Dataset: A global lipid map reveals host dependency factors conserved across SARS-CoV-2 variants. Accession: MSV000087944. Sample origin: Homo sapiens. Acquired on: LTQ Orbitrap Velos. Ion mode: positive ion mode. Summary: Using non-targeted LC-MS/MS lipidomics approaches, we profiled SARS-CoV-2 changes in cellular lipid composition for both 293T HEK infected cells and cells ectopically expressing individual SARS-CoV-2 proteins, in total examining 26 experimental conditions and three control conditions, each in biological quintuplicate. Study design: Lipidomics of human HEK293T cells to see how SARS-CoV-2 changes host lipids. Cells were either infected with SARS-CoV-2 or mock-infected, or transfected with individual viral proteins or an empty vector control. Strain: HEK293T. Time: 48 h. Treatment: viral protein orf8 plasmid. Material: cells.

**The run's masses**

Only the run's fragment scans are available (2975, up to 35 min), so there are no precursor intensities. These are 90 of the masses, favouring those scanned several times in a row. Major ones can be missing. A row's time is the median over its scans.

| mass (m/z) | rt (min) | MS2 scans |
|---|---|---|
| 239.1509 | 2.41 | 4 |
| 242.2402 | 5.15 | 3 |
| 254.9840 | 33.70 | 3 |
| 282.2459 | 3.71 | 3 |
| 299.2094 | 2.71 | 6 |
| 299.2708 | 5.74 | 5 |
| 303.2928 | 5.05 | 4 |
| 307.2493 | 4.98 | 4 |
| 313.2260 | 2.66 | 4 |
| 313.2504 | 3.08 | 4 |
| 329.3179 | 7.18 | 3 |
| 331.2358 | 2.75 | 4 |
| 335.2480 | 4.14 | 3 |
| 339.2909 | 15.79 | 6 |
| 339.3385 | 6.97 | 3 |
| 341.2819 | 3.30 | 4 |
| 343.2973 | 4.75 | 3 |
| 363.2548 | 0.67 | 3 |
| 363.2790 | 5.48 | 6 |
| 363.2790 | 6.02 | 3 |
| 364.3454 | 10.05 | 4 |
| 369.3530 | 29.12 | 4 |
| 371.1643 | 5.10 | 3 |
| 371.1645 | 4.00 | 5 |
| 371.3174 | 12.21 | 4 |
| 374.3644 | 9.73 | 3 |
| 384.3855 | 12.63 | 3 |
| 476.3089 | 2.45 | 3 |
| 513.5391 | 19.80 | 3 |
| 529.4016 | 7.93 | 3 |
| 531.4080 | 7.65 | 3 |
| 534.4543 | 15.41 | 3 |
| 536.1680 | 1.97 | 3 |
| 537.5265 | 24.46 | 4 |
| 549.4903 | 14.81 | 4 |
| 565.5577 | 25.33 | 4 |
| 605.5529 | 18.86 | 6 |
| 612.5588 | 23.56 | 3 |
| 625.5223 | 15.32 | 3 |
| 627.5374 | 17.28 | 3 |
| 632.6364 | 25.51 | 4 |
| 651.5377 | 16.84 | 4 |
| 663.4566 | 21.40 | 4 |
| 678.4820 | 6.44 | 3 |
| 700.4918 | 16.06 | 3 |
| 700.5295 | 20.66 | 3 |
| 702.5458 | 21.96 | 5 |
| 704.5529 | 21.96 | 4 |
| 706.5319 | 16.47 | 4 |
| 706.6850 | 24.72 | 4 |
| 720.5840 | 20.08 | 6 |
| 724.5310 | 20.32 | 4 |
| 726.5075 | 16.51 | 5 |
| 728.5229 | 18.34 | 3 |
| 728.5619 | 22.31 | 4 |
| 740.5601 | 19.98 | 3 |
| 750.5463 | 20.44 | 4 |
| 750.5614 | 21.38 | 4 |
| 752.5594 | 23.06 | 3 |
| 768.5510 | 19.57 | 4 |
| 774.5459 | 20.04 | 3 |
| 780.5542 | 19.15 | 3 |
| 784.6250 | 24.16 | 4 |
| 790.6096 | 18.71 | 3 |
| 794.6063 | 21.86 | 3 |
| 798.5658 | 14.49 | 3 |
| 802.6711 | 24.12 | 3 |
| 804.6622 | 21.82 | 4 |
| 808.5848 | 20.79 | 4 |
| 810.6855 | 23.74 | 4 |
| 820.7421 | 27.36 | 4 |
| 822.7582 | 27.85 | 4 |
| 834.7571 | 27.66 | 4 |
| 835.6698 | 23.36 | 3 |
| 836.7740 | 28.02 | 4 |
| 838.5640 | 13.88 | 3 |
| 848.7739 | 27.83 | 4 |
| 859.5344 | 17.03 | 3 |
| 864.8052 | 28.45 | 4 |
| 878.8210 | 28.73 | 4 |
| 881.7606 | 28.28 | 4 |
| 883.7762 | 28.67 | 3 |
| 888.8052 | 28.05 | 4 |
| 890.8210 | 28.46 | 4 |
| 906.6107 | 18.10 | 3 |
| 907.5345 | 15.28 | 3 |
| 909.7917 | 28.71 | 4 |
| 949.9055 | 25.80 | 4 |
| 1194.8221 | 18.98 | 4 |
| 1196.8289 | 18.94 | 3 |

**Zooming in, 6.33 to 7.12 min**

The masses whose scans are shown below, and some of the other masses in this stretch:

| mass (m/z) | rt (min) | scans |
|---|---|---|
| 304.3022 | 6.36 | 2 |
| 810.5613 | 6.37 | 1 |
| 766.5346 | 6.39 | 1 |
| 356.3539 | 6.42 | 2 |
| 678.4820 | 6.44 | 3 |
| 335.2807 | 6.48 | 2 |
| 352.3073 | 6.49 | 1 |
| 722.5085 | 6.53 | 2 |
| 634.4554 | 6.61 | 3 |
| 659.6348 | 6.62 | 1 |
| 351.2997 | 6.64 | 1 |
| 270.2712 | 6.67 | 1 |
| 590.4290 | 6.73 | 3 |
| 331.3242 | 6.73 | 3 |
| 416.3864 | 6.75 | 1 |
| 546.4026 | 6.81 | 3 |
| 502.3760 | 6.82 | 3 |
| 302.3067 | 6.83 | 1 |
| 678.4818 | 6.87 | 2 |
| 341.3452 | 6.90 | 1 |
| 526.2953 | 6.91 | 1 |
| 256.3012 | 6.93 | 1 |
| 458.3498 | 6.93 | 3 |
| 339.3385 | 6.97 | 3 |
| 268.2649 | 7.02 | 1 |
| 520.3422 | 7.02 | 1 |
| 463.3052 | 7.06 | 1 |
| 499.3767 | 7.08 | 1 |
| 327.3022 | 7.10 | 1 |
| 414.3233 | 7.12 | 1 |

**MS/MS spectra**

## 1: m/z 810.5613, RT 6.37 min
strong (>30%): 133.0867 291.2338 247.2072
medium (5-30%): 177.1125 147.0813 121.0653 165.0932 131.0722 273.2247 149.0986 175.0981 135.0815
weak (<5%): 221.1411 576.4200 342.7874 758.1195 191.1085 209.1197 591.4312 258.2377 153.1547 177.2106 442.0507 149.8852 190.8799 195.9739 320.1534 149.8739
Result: Tentatively CCCCCCCCCc1ccc(OCCOCCOCCOCCOCCOCCOCCOCCOCCOCCOCCOCCOCCO)cc1 or a related isomer (C41H76O14, [M+NH4]+). Likely class: Phenol ethers.
Candidates for C41H76O14 [M+NH4]+, with the chance of each: CCCCCCCCCc1ccc(OCCOCCOCCOCCOCCOCCOCCOCCOCCOCCOCCOCCOCCO)cc1 0.38 | CCC(C)CCC(CC)c1ccc(OCCOCCOCCOCCOCCOCCOCCOCCOCCOCCOCCOCCOCCO)cc1 0.06 | CCCCCCC(C)(C)c1ccc(OCCOCCOCCOCCOCCOCCOCCOCCOCCOCCOCCOCCOCCO)cc1 0.05 | CCCCCC(C)(CC)c1ccc(OCCOCCOCCOCCOCCOCCOCCOCCOCCOCCOCCOCCOCCO)cc1 0.04 | none of these 0.47
Peak formulas, by exact mass: 291.2338 C19H31O2+ | 247.2072 C17H27O+ | 177.1125 C8H17O4+ | 175.0981 C8H15O4+ | 147.0813 C10H11O+ | 135.0815 C9H11O+ | 133.0867 C6H13O3+ | 121.0653 C8H9O+

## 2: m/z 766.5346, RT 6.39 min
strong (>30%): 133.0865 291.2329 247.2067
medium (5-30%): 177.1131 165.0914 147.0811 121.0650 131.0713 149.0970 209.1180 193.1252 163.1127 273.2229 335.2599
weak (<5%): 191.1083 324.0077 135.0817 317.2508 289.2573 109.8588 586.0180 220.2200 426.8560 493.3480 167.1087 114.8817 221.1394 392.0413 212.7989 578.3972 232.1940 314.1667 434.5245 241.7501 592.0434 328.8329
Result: Tentatively CCCCCCCCCc1ccc(OCCOCCOCCOCCOCCOCCOCCOCCOCCOCCOCCOCCO)cc1 or a related isomer (C39H72O13, [M+NH4]+). Likely class: Phenol ethers.
Candidates for C39H72O13 [M+NH4]+, with the chance of each: CCCCCCCCCc1ccc(OCCOCCOCCOCCOCCOCCOCCOCCOCCOCCOCCOCCO)cc1 0.36 | CCC(C)CCC(CC)c1ccc(OCCOCCOCCOCCOCCOCCOCCOCCOCCOCCOCCOCCO)cc1 0.04 | CCCCCCC(C)(C)c1ccc(OCCOCCOCCOCCOCCOCCOCCOCCOCCOCCOCCOCCO)cc1 0.03 | none of these 0.57
Peak formulas, by exact mass: 335.2599 C21H35O3+ | 291.2329 C19H31O2+ | 273.2229 C19H29O+ | 247.2067 C17H27O+ | 209.1180 C12H17O3+ | 191.1083 C12H15O2+ | 177.1131 C8H17O4+ | 165.0914 C10H13O2+ | 163.1127 C11H15O+ | 149.0970 C10H13O+ | 147.0811 C10H11O+ | 135.0817 C9H11O+ | 133.0865 C6H13O3+ | 131.0713 C6H11O3+ | 121.0650 C8H9O+

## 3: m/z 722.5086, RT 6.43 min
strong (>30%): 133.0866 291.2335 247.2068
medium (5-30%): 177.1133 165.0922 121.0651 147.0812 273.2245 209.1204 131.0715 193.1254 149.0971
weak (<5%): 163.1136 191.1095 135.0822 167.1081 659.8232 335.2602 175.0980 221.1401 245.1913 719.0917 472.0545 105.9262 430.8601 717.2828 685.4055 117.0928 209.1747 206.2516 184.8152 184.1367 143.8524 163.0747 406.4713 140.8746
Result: Tentatively CCCCCCCCCc1ccc(OCCOCCOCCOCCOCCOCCOCCOCCOCCOCCOCCO)cc1 or a related isomer (C37H68O12, [M+NH4]+). Likely class: Phenol ethers.
Candidates for C37H68O12 [M+NH4]+, with the chance of each: CCCCCCCCCc1ccc(OCCOCCOCCOCCOCCOCCOCCOCCOCCOCCOCCO)cc1 0.39 | CCCCCCC(C)(C)c1ccc(OCCOCCOCCOCCOCCOCCOCCOCCOCCOCCOCCO)cc1 0.05 | CCC(C)CCC(CC)c1ccc(OCCOCCOCCOCCOCCOCCOCCOCCOCCOCCOCCO)cc1 0.05 | CCCCCC(C)(CC)c1ccc(OCCOCCOCCOCCOCCOCCOCCOCCOCCOCCOCCO)cc1 0.04 | none of these 0.47
Peak formulas, by exact mass: 291.2335 C19H31O2+ | 247.2068 C17H27O+ | 177.1133 C8H17O4+ | 165.0922 C10H13O2+ | 149.0971 C10H13O+ | 147.0812 C10H11O+ | 133.0866 C6H13O3+ | 131.0715 C6H11O3+ | 121.0651 C8H9O+

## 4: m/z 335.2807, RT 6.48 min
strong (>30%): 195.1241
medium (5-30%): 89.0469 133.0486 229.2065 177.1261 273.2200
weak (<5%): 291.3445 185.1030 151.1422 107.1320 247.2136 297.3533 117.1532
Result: Tentatively 2-[2-[2-(2-decoxyethoxy)ethoxy]ethoxy]ethanol, CCCCCCCCCCOCCOCCOCCOCCO or a related isomer (C18H38O5, [M+H]+). Likely class: Organooxygen compounds. This scan alone may not settle the call.
Peak formulas, by exact mass: 195.1241 C8H19O5+

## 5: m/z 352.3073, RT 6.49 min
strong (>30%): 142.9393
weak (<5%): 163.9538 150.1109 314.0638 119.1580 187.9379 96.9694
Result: Best ion formula, uncertain: C18H42NO5+. Another ion of the same compound would help confirm this. Some main peaks are unassigned, so the spectrum may be mixed.

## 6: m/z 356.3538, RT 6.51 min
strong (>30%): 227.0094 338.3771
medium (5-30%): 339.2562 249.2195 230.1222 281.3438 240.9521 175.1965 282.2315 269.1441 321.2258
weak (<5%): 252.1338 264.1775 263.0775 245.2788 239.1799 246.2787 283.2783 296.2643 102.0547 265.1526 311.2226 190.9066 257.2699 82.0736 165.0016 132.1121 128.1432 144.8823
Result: Best ion formula, uncertain: C22H46NO2+. Some main peaks are unassigned, so the spectrum may be mixed.

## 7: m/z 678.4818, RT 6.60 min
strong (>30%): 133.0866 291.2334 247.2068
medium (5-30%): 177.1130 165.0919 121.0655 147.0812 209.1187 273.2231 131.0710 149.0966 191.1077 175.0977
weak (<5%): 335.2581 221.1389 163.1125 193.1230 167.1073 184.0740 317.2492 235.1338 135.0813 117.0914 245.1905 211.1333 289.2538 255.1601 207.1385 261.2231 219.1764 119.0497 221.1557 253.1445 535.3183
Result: Tentatively CCCCCCCCCc1ccc(OCCOCCOCCOCCOCCOCCOCCOCCOCCOCCO)cc1 or a related isomer (C35H64O11, [M+NH4]+). Likely class: Phenol ethers.
Candidates for C35H64O11 [M+NH4]+, with the chance of each: CCCCCCCCCc1ccc(OCCOCCOCCOCCOCCOCCOCCOCCOCCOCCO)cc1 0.34 | CC(C)CC(C)CC(C)c1ccc(OCCOCCOCCOCCOCCOCCOCCOCCOCCOCCO)cc1 0.06 | CCC(C)CCC(CC)c1ccc(OCCOCCOCCOCCOCCOCCOCCOCCOCCOCCO)cc1 0.06 | CCCCCCC(C)(C)c1ccc(OCCOCCOCCOCCOCCOCCOCCOCCOCCOCCO)cc1 0.04 | CC(C)CCCCCCc1ccc(OCCOCCOCCOCCOCCOCCOCCOCCOCCOCCO)cc1 0.03 | none of these 0.47
Peak formulas, by exact mass: 291.2334 C19H31O2+ | 273.2231 C19H29O+ | 247.2068 C17H27O+ | 221.1389 C10H21O5+ | 209.1187 C12H17O3+ | 191.1077 C12H15O2+ | 177.1130 C8H17O4+ | 175.0977 C8H15O4+ | 165.0919 C10H13O2+ | 163.1125 C11H15O+ | 149.0966 C10H13O+ | 147.0812 C10H11O+ | 133.0866 C6H13O3+ | 131.0710 C6H11O3+ | 121.0655 C8H9O+

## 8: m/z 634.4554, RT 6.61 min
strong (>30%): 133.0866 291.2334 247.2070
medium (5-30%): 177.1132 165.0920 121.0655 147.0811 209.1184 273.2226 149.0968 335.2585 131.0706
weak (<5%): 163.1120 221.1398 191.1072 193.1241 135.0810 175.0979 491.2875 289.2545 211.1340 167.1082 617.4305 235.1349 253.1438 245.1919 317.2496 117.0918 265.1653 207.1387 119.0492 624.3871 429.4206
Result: [M+NH4]+ of C33H60O10; best candidate, uncertain: Nonoxynol-9, CCCCCCCCCc1ccc(OCCOCCOCCOCCOCCOCCOCCOCCOCCO)cc1. Likely class: Phenol ethers.
Candidates for C33H60O10 [M+NH4]+, with the chance of each: Nonoxynol-9, CCCCCCCCCc1ccc(OCCOCCOCCOCCOCCOCCOCCOCCOCCO)cc1 0.52 | CCC(C)CCC(CC)c1ccc(OCCOCCOCCOCCOCCOCCOCCOCCOCCO)cc1 0.07 | CCC(C)CC(C)(CC)c1ccc(OCCOCCOCCOCCOCCOCCOCCOCCOCCO)cc1 0.06 | CCCCCCC(C)(C)c1ccc(OCCOCCOCCOCCOCCOCCOCCOCCOCCO)cc1 0.05 | none of these 0.30
Peak formulas, by exact mass: 335.2585 C21H35O3+ | 291.2334 C19H31O2+ | 273.2226 C19H29O+ | 247.2070 C17H27O+ | 209.1184 C12H17O3+ | 177.1132 C8H17O4+ | 165.0920 C10H13O2+ | 163.1120 C11H15O+ | 149.0968 C10H13O+ | 147.0811 C10H11O+ | 133.0866 C6H13O3+ | 131.0706 C6H11O3+ | 121.0655 C8H9O+

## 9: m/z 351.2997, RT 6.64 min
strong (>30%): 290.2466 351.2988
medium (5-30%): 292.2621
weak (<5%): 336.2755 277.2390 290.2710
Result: Best ion formula, uncertain: C19H40N2NaO2+. Likely class: Fatty Acyls.
Peak formulas, by exact mass: 351.2988 precursor | 292.2621 C17H35NNaO+ (C2H5NO lost) | 290.2466 C17H33NNaO+ (C2H7NO lost)

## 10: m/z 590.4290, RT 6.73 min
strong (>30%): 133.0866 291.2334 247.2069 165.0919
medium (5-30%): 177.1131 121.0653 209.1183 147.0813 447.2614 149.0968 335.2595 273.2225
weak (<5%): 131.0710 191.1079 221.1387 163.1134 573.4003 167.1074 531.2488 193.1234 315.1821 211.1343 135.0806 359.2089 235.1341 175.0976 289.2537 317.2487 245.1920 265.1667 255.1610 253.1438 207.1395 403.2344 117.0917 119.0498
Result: Tentatively CCCCCCCCCc1ccc(OCCOCCOCCOCCOCCOCCOCCOCCO)cc1 or a related isomer (C31H56O9, [M+NH4]+).
Candidates for C31H56O9 [M+NH4]+, with the chance of each: CCCCCCCCCc1ccc(OCCOCCOCCOCCOCCOCCOCCOCCO)cc1 0.32 | CCCCCCC(C)(C)c1ccc(OCCOCCOCCOCCOCCOCCOCCOCCO)cc1 0.06 | CCC(C)CCC(CC)c1ccc(OCCOCCOCCOCCOCCOCCOCCOCCO)cc1 0.04 | CCCCC(CCCC)c1ccc(OCCOCCOCCOCCOCCOCCOCCOCCO)cc1 0.04 | CCCCCC(C)(CC)c1ccc(OCCOCCOCCOCCOCCOCCOCCOCCO)cc1 0.03 | none of these 0.51
Peak formulas, by exact mass: 447.2614 C22H39O9+ | 291.2334 C19H31O2+ | 273.2225 C19H29O+ | 247.2069 C17H27O+ | 209.1183 C12H17O3+ | 191.1079 C12H15O2+ | 165.0919 C10H13O2+ | 149.0968 C10H13O+ | 147.0813 C10H11O+ | 131.0710 C6H11O3+ | 121.0653 C8H9O+

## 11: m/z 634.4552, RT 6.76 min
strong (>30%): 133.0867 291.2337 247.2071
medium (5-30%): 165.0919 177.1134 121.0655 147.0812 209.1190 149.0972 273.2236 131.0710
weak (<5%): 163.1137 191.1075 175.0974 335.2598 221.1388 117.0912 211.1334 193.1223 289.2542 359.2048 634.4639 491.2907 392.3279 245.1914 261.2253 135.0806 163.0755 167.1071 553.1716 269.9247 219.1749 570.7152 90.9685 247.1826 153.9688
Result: Nonoxynol-9, CCCCCCCCCc1ccc(OCCOCCOCCOCCOCCOCCOCCOCCOCCO)cc1 or a close isomer (C33H60O10, [M+NH4]+). Likely class: Phenol ethers.
Candidates for C33H60O10 [M+NH4]+, with the chance of each: Nonoxynol-9, CCCCCCCCCc1ccc(OCCOCCOCCOCCOCCOCCOCCOCCOCCO)cc1 0.38 | CCC(C)CC(C)(CC)c1ccc(OCCOCCOCCOCCOCCOCCOCCOCCOCCO)cc1 0.06 | CCC(C)CCC(CC)c1ccc(OCCOCCOCCOCCOCCOCCOCCOCCOCCO)cc1 0.05 | CCCCCCC(C)(C)c1ccc(OCCOCCOCCOCCOCCOCCOCCOCCOCCO)cc1 0.04 | none of these 0.47
Peak formulas, by exact mass: 335.2598 C21H35O3+ | 291.2337 C19H31O2+ | 247.2071 C17H27O+ | 221.1388 C10H21O5+ | 209.1190 C12H17O3+ | 191.1075 C12H15O2+ | 177.1134 C8H17O4+ | 175.0974 C8H15O4+ | 165.0919 C10H13O2+ | 149.0972 C10H13O+ | 147.0812 C10H11O+ | 133.0867 C6H13O3+ | 131.0710 C6H11O3+ | 121.0655 C8H9O+

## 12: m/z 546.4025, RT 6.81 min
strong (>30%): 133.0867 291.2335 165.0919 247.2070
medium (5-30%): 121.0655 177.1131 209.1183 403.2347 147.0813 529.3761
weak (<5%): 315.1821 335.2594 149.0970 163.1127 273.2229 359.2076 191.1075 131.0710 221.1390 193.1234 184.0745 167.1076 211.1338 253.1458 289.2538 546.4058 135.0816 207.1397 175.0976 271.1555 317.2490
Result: Tentatively CCCCCCCCCc1ccc(OCCOCCOCCOCCOCCOCCOCCO)cc1 or a related isomer (C29H52O8, [M+NH4]+).
Candidates for C29H52O8 [M+NH4]+, with the chance of each: CCCCCCCCCc1ccc(OCCOCCOCCOCCOCCOCCOCCO)cc1 0.21 | CCCCCCC(C)(C)c1ccc(OCCOCCOCCOCCOCCOCCOCCO)cc1 0.17 | none of these 0.62
Peak formulas, by exact mass: 546.4058 precursor | 529.3761 C29H53O8+ (NH3 lost) | 403.2347 C20H35O8+ | 315.1821 C16H27O6+ | 291.2335 C19H31O2+ | 273.2229 C19H29O+ | 247.2070 C17H27O+ | 209.1183 C12H17O3+ | 165.0919 C10H13O2+ | 163.1127 C11H15O+ | 149.0970 C10H13O+ | 147.0813 C10H11O+ | 121.0655 C8H9O+

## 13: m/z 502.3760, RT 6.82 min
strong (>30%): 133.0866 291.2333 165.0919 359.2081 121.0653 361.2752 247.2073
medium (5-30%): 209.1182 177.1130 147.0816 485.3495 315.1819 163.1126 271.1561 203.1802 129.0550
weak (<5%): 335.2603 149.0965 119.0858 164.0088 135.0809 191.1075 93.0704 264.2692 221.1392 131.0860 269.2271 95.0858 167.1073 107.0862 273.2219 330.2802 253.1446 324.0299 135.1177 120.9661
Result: Tentatively CCCCCCCCCc1ccc(OCCOCCOCCOCCOCCOCCO)cc1 or a related isomer (C27H48O7, [M+NH4]+).
Candidates for C27H48O7 [M+NH4]+, with the chance of each: CCCCCCCCCc1ccc(OCCOCCOCCOCCOCCOCCO)cc1 0.21 | CCCCCCC(C)(C)c1ccc(OCCOCCOCCOCCOCCOCCO)cc1 0.09 | none of these 0.70
Peak formulas, by exact mass: 485.3495 C27H49O7+ (NH3 lost) | 359.2081 C18H31O7+ | 315.1819 C16H27O6+ | 271.1561 C14H23O5+ | 247.2073 C17H27O+ | 209.1182 C12H17O3+ | 203.1802 C15H23+ | 165.0919 C10H13O2+ | 163.1126 C11H15O+ | 149.0965 C10H13O+ | 147.0816 C10H11O+ | 129.0550 C6H9O3+ | 121.0653 C8H9O+

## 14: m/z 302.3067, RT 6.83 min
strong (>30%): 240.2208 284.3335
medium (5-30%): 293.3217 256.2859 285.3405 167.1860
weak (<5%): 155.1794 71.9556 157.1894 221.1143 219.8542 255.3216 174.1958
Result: Composition C18H40NO2+; not identified further. Some main peaks are unassigned, so the spectrum may be mixed.

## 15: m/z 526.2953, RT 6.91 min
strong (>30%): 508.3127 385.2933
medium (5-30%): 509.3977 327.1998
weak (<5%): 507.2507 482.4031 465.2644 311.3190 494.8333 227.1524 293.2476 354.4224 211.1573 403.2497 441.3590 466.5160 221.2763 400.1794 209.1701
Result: Composition C27H45NO7P+; not identified further. This scan alone may not settle the call. Some main peaks are unassigned, so the spectrum may be mixed.

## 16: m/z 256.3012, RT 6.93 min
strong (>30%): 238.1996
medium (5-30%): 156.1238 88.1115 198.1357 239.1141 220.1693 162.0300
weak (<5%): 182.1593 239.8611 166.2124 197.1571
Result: Best ion formula, uncertain: C17H38N+. This scan alone may not settle the call. Some main peaks are unassigned, so the spectrum may be mixed.

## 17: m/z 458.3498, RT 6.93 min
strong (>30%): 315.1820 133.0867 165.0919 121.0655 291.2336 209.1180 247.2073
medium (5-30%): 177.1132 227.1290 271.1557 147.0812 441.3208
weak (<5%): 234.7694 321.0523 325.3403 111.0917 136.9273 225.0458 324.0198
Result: Likely formula C25H44O6 ([M+NH4]+, ion C25H48NO6+). Likely class: Benzene and substituted derivatives.
Candidates for C25H44O6 [M+NH4]+, with the chance of each: CCCCCCC(C)(C)c1ccc(OCCOCCOCCOCCOCCO)cc1 0.43 | CCCCCCCCCc1ccc(OCCOCCOCCOCCOCCO)cc1 0.11 | CCCCCC(C)(CC)c1ccc(OCCOCCOCCOCCOCCO)cc1 0.04 | CCC(C)CCC(CC)c1ccc(OCCOCCOCCOCCOCCO)cc1 0.04 | none of these 0.38
Peak formulas, by exact mass: 315.1820 C16H27O6+ | 271.1557 C14H23O5+ | 247.2073 C17H27O+ | 227.1290 C12H19O4+ | 209.1180 C12H17O3+ | 165.0919 C10H13O2+ | 147.0812 C10H11O+ | 121.0655 C8H9O+

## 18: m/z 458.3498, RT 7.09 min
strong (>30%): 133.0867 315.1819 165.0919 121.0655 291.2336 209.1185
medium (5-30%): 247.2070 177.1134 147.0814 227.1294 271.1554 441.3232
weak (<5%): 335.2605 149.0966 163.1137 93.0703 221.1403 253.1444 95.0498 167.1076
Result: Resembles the [M+NH4]+ spectrum of MG 18:3 (m/z 370.2952); the precursor differs by +C4H8O2. 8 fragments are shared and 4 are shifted. Ion C25H48NO6+, neutral C25H44O6. Treat the relationship as a lead only.
Peak formulas, by exact mass: 315.1819 C16H27O6+ | 271.1554 C14H23O5+ | 247.2070 C17H27O+ | 227.1294 C12H19O4+ | 209.1185 C12H17O3+ | 165.0919 C10H13O2+ | 147.0814 C10H11O+ | 121.0655 C8H9O+ | 95.0498 C6H7O+ | 93.0703 C7H9+

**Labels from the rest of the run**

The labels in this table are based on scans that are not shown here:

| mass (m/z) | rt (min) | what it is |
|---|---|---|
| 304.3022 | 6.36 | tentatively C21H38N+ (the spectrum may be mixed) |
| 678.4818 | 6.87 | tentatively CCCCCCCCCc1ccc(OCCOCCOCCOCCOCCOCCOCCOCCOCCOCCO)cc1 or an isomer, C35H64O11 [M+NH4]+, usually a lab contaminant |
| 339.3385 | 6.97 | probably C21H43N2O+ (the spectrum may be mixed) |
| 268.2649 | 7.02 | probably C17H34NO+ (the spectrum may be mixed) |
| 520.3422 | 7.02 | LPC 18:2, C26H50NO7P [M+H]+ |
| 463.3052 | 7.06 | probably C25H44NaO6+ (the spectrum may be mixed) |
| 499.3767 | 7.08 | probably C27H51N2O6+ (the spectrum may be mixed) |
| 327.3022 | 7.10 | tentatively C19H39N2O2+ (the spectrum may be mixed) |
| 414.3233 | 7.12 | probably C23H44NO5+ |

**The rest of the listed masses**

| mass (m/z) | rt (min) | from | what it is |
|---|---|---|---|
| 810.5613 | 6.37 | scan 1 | tentatively CCCCCCCCCc1ccc(OCCOCCOCCOCCOCCOCCOCCOCCOCCOCCOCCOCCOCCO)cc1 or an isomer, C41H76O14 [M+NH4]+, usually a lab contaminant |
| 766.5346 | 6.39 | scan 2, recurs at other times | tentatively CCCCCCCCCc1ccc(OCCOCCOCCOCCOCCOCCOCCOCCOCCOCCOCCOCCO)cc1 or an isomer, C39H72O13 [M+NH4]+, usually a lab contaminant (perhaps background, or a peak's tail) |
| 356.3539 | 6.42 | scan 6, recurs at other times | tentatively C22H46NO2+ (the spectrum may be mixed) (perhaps background, or a peak's tail) |
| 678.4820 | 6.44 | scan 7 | tentatively CCCCCCCCCc1ccc(OCCOCCOCCOCCOCCOCCOCCOCCOCCOCCO)cc1 or an isomer, C35H64O11 [M+NH4]+, usually a lab contaminant |
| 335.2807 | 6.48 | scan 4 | tentatively 2-[2-[2-(2-decoxyethoxy)ethoxy]ethoxy]ethanol or an isomer, C18H38O5 [M+H]+, usually a lab contaminant |
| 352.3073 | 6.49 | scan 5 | tentatively C18H42NO5+ (the spectrum may be mixed) |
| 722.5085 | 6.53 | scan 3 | tentatively CCCCCCCCCc1ccc(OCCOCCOCCOCCOCCOCCOCCOCCOCCOCCOCCO)cc1 or an isomer, C37H68O12 [M+NH4]+, usually a lab contaminant |
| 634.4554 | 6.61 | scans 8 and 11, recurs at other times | Nonoxynol-9 or an isomer, C33H60O10 [M+NH4]+, usually a lab contaminant (perhaps background, or a peak's tail) |
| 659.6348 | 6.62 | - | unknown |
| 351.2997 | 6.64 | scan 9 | tentatively C19H40N2NaO2+ |
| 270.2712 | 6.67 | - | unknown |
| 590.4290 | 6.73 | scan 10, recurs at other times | tentatively CCCCCCCCCc1ccc(OCCOCCOCCOCCOCCOCCOCCOCCO)cc1 or an isomer, C31H56O9 [M+NH4]+, usually a lab contaminant (perhaps background, or a peak's tail) |
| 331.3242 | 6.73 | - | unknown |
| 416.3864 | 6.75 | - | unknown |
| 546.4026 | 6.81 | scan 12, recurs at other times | tentatively CCCCCCCCCc1ccc(OCCOCCOCCOCCOCCOCCOCCO)cc1 or an isomer, C29H52O8 [M+NH4]+, usually a lab contaminant (perhaps background, or a peak's tail) |
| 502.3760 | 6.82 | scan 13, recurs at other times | tentatively CCCCCCCCCc1ccc(OCCOCCOCCOCCOCCOCCO)cc1 or an isomer, C27H48O7 [M+NH4]+, usually a lab contaminant (perhaps background, or a peak's tail) |
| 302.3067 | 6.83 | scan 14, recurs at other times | probably C18H40NO2+ (the spectrum may be mixed) (perhaps background, or a peak's tail) |
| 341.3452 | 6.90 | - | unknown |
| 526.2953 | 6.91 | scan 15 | probably C27H45NO7P+ (the spectrum may be mixed) |
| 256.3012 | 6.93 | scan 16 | tentatively C17H38N+ (the spectrum may be mixed) |
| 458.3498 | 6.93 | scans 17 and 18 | probably C25H44O6 [M+NH4]+ |